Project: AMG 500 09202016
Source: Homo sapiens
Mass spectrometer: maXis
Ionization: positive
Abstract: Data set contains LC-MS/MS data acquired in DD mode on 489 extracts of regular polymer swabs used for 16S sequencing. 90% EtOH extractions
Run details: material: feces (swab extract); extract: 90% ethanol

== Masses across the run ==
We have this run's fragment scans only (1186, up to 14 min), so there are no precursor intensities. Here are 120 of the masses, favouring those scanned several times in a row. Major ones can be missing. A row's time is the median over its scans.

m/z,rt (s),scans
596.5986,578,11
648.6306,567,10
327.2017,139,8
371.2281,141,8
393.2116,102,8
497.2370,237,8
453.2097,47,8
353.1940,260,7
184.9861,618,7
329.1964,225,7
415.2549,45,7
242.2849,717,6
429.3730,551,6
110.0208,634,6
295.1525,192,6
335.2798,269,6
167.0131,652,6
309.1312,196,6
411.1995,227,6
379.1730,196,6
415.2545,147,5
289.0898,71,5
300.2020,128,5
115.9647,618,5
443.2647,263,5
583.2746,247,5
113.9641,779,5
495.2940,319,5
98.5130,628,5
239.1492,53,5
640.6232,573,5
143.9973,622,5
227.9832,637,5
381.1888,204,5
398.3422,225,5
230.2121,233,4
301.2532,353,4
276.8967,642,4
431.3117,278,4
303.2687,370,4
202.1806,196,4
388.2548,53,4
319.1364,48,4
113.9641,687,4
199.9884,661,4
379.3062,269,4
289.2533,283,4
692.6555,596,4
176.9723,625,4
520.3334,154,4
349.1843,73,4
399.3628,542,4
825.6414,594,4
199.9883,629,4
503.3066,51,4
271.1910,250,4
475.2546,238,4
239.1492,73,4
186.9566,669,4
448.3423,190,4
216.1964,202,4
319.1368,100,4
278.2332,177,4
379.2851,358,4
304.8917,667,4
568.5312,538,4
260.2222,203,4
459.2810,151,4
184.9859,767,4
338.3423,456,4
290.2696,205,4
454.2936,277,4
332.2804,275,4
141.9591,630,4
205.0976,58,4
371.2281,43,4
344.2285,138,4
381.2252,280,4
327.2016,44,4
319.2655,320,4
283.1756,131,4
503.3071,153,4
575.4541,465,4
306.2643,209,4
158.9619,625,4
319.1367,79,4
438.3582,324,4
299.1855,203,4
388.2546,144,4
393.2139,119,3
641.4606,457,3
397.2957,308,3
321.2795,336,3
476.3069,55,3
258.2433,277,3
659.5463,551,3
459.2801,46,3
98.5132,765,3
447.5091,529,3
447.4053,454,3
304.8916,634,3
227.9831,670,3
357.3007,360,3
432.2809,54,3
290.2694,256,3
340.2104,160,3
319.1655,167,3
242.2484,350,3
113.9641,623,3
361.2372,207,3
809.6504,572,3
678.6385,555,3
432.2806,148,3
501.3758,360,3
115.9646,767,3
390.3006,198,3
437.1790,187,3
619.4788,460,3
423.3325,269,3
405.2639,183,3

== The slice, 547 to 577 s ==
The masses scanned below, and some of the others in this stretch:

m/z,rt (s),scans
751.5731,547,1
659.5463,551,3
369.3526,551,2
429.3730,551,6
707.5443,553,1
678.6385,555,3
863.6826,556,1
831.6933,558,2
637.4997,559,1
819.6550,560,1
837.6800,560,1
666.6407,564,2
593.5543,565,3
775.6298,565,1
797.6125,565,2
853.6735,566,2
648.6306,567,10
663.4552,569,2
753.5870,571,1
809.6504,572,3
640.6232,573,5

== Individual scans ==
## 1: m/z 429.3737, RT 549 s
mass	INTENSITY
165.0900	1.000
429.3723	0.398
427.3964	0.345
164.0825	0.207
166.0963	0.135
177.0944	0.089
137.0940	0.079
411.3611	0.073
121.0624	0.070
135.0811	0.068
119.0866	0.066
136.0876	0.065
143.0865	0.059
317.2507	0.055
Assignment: Ion formula C29H49O2+; adduct and structure open.

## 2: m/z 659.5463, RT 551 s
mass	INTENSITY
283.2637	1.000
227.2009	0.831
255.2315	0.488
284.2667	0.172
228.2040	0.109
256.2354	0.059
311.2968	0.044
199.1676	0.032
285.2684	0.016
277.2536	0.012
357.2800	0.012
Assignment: [M+H]+ of C38H74O8; probably CCCCCCCCCCCCCCCC(=O)OCCOCCOCCOCCOCCOC(=O)CCCCCCCCCCC or a near isomer. Estimated probability 0.72.
Peak formulas, by exact mass:
  311.2968: C20H39O2+
  283.2637: C18H35O2+
  227.2009: C14H27O2+

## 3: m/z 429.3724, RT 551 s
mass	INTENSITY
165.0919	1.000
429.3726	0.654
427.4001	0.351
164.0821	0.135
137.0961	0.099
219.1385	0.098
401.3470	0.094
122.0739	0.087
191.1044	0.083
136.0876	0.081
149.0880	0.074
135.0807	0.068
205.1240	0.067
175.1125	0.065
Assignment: Ion formula C29H49O2+; adduct and structure open. Estimated probability 0.96.
Peak formulas, by exact mass:
  429.3726: C29H49O2+ precursor
  219.1385: C14H19O2+
  205.1240: C13H17O2+
  175.1125: C12H15O+
  165.0919: C10H13O2+
  137.0961: C9H13O+
  135.0807: C9H11O+

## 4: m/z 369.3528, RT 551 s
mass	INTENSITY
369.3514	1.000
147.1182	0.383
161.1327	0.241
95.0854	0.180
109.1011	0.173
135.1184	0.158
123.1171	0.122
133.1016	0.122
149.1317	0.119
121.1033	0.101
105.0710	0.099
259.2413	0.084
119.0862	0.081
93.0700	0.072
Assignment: [M+H-2H2O]+ of C27H48O2; a weak lead is 5-beta-cholestan-3-beta,6-beta-diol, CC(C)CCCC(C)C1CCC2C3CC(O)C4CC(O)CCC4(C)C3CCC12C or something close to it. Estimated probability 0.67. Likely class: Steroids and steroid derivatives.
Peak formulas, by exact mass:
  369.3514: C27H45+ precursor
  161.1327: C12H17+
  147.1182: C11H15+
  133.1016: C10H13+
  123.1171: C9H15+
  119.0862: C9H11+
  109.1011: C8H13+
  105.0710: C8H9+
  95.0854: C7H11+
  93.0700: C7H9+

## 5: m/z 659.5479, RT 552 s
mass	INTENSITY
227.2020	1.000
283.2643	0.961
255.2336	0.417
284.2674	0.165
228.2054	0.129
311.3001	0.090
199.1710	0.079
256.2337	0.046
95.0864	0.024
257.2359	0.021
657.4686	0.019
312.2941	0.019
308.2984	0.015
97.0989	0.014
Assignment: [M+H]+ of C38H74O8; probably CCCCCCCCCCCCCCCC(=O)OCCOCCOCCOCCOCCOC(=O)CCCCCCCCCCC or a near isomer. Estimated probability 0.72.
Peak formulas, by exact mass:
  283.2643: C18H35O2+
  255.2336: C16H31O2+
  227.2020: C14H27O2+

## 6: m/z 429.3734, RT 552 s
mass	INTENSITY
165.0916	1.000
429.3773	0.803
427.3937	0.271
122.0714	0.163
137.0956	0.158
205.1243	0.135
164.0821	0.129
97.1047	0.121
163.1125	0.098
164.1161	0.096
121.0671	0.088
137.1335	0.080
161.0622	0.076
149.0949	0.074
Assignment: Low-mass fragments fit 163.1125 C11H15O+, 137.1335 C10H17+, 122.0714 C6H8N3+. Formula candidates: C29H49O2+, score 0.41.

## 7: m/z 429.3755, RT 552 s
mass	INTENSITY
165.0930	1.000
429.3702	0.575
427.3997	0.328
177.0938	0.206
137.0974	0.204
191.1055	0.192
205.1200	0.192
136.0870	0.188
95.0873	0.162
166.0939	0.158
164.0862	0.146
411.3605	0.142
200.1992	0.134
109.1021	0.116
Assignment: Low-mass fragments fit 136.0870 C7H10N3+, 109.1021 C8H13+.

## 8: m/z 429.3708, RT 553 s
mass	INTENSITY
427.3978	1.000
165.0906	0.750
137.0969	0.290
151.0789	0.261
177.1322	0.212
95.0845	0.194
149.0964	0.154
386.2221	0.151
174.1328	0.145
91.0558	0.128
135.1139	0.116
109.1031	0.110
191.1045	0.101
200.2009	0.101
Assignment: Low-mass fragments fit 149.0964 C10H13O+, 137.0969 C9H13O+.

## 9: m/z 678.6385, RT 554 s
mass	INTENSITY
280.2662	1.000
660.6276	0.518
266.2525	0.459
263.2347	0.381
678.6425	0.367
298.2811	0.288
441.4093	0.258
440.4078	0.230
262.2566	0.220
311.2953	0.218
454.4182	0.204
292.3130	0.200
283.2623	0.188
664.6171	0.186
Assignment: Losses from the precursor: H2O to 660.6276.

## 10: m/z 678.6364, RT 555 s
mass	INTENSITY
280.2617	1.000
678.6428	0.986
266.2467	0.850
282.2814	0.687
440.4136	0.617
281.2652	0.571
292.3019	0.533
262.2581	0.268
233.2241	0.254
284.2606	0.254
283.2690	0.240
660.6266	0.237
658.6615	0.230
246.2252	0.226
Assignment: Losses from the precursor: H2O to 660.6266.

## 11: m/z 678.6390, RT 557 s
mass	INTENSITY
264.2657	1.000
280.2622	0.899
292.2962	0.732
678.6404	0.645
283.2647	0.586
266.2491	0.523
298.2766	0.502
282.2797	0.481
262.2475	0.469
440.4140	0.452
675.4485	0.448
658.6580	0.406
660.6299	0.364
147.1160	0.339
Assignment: Losses from the precursor: H2O to 660.6299.

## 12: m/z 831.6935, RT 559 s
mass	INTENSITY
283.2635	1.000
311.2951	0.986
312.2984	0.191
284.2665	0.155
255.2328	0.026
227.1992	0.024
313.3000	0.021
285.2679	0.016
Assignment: Best ion formula, uncertain: C48H95O10+. Another ion of the same compound would help confirm this. Estimated probability 0.57.
Peak formulas, by exact mass:
  311.2951: C20H39O2+
  283.2635: C18H35O2+

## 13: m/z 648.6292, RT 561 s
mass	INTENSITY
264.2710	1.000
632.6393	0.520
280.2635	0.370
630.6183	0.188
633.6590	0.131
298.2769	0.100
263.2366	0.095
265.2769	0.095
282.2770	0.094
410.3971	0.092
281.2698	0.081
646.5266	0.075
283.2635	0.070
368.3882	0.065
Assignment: Ion formula C42H82NO3+; adduct and structure open.

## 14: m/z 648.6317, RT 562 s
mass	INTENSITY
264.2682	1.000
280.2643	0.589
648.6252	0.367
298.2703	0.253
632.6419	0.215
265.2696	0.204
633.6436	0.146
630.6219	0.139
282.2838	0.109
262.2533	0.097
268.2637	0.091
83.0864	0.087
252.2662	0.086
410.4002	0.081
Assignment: Ion formula C42H82NO3+; adduct and structure open.

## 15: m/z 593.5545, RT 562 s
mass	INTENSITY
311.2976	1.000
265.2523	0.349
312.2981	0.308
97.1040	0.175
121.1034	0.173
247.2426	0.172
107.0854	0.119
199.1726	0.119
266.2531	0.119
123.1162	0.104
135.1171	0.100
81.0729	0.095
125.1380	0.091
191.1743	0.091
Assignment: Ion formula C38H73O4+; adduct and structure open. This scan alone may not settle the call. Much of the strong signal is not assigned to this ion.

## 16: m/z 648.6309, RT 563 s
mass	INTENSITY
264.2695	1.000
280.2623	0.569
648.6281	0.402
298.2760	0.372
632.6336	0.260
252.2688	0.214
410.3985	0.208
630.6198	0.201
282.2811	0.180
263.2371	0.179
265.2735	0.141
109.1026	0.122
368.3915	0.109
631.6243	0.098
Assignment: [M+H]+ of Cer 18:1;O2/24:1, C42H81NO3 (rule-based lipid annotation). Double-bond positions are not determined.
Peak formulas, by exact mass:
  648.6281: C42H82NO3+ precursor
  630.6198: C42H80NO2+ (loss of H2O)
  368.3915: C24H50NO+
  298.2760: C18H36NO2+
  282.2811: C18H36NO+
  264.2695: C18H34N+
  263.2371: C18H31O+
  252.2688: C17H34N+

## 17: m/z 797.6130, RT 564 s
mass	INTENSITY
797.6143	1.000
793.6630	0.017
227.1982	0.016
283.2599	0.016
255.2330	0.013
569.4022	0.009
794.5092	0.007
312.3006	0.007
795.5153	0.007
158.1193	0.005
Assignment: Best ion formula, uncertain: C44H86NaO10+. Another ion of the same compound would help confirm this.

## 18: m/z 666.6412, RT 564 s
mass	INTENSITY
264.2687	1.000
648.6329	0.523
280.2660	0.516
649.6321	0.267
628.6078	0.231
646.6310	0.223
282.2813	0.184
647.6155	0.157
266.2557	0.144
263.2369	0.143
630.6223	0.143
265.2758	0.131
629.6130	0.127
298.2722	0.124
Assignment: Probably Cer 42:1;O3, C42H83NO4, as [M+H]+. Estimated probability 0.75.
Peak formulas, by exact mass:
  648.6329: C42H82NO3+ (loss of H2O)
  630.6223: C42H80NO2+ (loss of 2 H2O)
  629.6130: C42H79NO2+•
  282.2813: C18H36NO+
  264.2687: C18H34N+
  263.2369: C18H31O+

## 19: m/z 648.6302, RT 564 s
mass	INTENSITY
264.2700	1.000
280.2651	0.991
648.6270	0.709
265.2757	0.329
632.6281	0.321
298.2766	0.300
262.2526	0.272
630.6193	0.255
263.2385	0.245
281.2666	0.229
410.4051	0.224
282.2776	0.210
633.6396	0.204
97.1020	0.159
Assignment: Appears at about the same time as scan 18, and the two masses fit one molecule, C42H83NO4, as [M+H]+ there and [M+H-H2O]+ here. Without that clue: Losses from the precursor: H2O to 630.6193. Low-mass fragments fit 97.1020 C7H13+.

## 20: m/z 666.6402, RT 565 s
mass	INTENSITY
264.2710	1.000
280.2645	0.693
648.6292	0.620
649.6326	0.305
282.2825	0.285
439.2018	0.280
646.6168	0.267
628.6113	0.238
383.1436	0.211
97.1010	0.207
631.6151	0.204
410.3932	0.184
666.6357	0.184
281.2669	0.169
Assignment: Ion formula C42H84NO4+; adduct and structure open.

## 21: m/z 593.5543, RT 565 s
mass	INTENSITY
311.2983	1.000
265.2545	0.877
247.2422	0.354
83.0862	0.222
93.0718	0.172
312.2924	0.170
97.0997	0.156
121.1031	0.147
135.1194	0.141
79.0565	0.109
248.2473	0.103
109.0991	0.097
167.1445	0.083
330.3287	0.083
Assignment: Best ion formula, uncertain: C38H73O4+. The call may need more than this one scan.

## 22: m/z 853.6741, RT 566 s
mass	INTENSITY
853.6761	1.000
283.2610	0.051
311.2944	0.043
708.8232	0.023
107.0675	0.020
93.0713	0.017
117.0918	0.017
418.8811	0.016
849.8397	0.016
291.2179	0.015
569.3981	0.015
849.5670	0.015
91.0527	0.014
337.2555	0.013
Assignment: Ion formula C48H94NaO10+; adduct and structure open. Another ion of the same compound would help confirm this.

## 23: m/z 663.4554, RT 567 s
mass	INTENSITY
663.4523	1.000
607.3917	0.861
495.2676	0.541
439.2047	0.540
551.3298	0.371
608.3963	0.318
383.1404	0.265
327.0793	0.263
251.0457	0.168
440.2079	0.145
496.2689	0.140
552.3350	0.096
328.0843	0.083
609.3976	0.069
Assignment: Level 2: Tris(2,4-di-tert-butylphenyl)phosphate | C42H63O4P | [M+H]+ | CC(C)(C)c1ccc(OP(=O)(Oc2ccc(C(C)(C)C)cc2C(C)(C)C)Oc2ccc(C(C)(C)C)cc2C(C)(C)C)c(C(C)(C)C)c1 Isomers are not excluded. Class: Organic acids and derivatives / Organic phosphoric acids and derivatives.
Peak formulas, by exact mass:
  663.4523: C42H64O4P+ precursor
  607.3917: C38H56O4P+ (loss of C4H8)
  551.3298: C34H48O4P+ (loss of C8H16)
  495.2676: C30H40O4P+ (loss of C12H24)
  439.2047: C26H32O4P+
  383.1404: C22H24O4P+
  327.0793: C18H16O4P+

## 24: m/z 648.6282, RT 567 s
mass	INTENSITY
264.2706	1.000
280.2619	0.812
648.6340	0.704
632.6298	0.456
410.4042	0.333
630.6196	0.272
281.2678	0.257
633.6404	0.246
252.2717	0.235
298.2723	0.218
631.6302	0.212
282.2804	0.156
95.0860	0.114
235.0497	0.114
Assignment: Appears at about the same time as scan 18, and the two masses fit one molecule, C42H83NO4, as [M+H]+ there and [M+H-H2O]+ here. From this scan alone: [M+H]+ of Cer 18:1;O2/24:1, C42H81NO3 (rule-based lipid annotation).
Peak formulas, by exact mass:
  648.6340: C42H82NO3+ precursor
  630.6196: C42H80NO2+ (loss of H2O)
  282.2804: C18H36NO+
  264.2706: C18H34N+
  95.0860: C7H11+

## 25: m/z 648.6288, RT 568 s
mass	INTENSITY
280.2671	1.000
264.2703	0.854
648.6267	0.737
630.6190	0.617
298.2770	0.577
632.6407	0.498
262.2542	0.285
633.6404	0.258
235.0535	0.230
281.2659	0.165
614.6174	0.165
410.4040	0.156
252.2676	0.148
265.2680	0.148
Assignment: Elutes with scan 18, and together they fit one molecule, C42H83NO4, as [M+H]+ there and [M+H-H2O]+ here. Without that clue: Losses from the precursor: H2O to 630.6190.

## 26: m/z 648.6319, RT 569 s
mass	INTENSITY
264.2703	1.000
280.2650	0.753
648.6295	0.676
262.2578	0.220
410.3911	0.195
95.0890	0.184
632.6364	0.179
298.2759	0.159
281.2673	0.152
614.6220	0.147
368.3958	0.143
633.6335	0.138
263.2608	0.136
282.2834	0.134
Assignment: Appears at about the same time as scan 18, and the two masses fit one molecule, C42H83NO4, as [M+H]+ there and [M+H-H2O]+ here. The ion is then C42H82NO3+.
Peak formulas, by exact mass:
  648.6295: C42H82NO3+ precursor
  298.2759: C18H36NO2+
  280.2650: C18H34NO+
  264.2703: C18H34N+

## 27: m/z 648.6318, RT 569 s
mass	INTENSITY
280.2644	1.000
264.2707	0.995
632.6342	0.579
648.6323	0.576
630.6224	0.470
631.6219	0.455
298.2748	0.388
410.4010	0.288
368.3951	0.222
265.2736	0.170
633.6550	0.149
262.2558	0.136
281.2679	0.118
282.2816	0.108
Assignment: Elutes with scan 18, and together they fit one molecule, C42H83NO4, as [M+H]+ there and [M+H-H2O]+ here. Going by this scan only: ceramide; Cer 18:1;O2/24:1; C42H81NO3; [M+H]+. Double-bond positions are not determined.
Peak formulas, by exact mass:
  648.6323: C42H82NO3+ precursor
  630.6224: C42H80NO2+ (loss of H2O)
  410.4010: C26H52NO2+
  298.2748: C18H36NO2+
  280.2644: C18H34NO+
  264.2707: C18H34N+

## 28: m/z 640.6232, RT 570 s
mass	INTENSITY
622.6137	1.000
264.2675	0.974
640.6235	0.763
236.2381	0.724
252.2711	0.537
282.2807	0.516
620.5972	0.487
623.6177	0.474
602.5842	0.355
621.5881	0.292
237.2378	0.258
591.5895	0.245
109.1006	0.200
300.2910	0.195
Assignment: Best ion formula, uncertain: C40H82NO4+. This scan alone may not settle the call.

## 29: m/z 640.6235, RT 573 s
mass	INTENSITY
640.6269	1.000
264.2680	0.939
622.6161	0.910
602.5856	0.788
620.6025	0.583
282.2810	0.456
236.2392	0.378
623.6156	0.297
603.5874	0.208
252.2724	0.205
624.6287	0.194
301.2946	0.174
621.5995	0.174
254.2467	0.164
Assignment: Best ion formula, uncertain: C40H82NO4+.

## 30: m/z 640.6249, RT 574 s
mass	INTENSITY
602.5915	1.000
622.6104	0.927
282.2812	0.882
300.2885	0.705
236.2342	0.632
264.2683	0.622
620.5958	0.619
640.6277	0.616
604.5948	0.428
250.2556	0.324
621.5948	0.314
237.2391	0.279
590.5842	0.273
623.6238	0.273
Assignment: Best ion formula, uncertain: C40H82NO4+.

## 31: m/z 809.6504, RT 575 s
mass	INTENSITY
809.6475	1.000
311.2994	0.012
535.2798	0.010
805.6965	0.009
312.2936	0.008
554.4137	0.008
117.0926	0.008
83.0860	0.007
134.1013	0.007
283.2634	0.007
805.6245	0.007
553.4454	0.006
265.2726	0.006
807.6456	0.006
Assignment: Best ion formula, uncertain: C46H90NaO9+. Another ion of the same compound would help confirm this.

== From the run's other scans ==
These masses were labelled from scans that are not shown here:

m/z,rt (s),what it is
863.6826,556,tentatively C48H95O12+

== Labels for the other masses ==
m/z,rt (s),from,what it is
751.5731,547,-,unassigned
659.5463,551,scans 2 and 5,"likely CCCCCCCCCCCCCCCC(=O)OCCOCCOCCOCCOCCOC(=O)CCCCCCCCCCC or an isomer, C38H74O8 [M+H]+, usually a lab contaminant"
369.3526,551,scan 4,"tentatively 5-beta-cholestan-3-beta,6-beta-diol or an isomer, C27H48O2 [M+H-2H2O]+"
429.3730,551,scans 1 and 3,probably C29H49O2+
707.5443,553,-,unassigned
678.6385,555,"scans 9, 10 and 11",unassigned
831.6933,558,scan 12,tentatively C48H95O10+
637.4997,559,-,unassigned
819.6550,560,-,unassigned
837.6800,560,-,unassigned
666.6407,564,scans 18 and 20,"likely Cer 42:1;O3, C42H83NO4 [M+H]+"
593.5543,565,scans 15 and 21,probably C38H73O4+ (the spectrum may be mixed)
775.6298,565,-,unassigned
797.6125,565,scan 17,tentatively C44H86NaO10+
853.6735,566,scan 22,probably C48H94NaO10+
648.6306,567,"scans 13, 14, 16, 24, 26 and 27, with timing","Cer 18:1;O2/24:1, C42H81NO3 [M+H]+, though it may just be [M+H-H2O]+ of the molecule that gives 666.6407 (likely Cer 42:1;O3)"
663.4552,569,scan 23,"putatively Tris(2,4-di-tert-butylphenyl)phosphate, C42H63O4P [M+H]+, usually a lab contaminant"
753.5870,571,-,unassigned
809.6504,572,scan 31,tentatively C46H90NaO9+
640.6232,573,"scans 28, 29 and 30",tentatively C40H82NO4+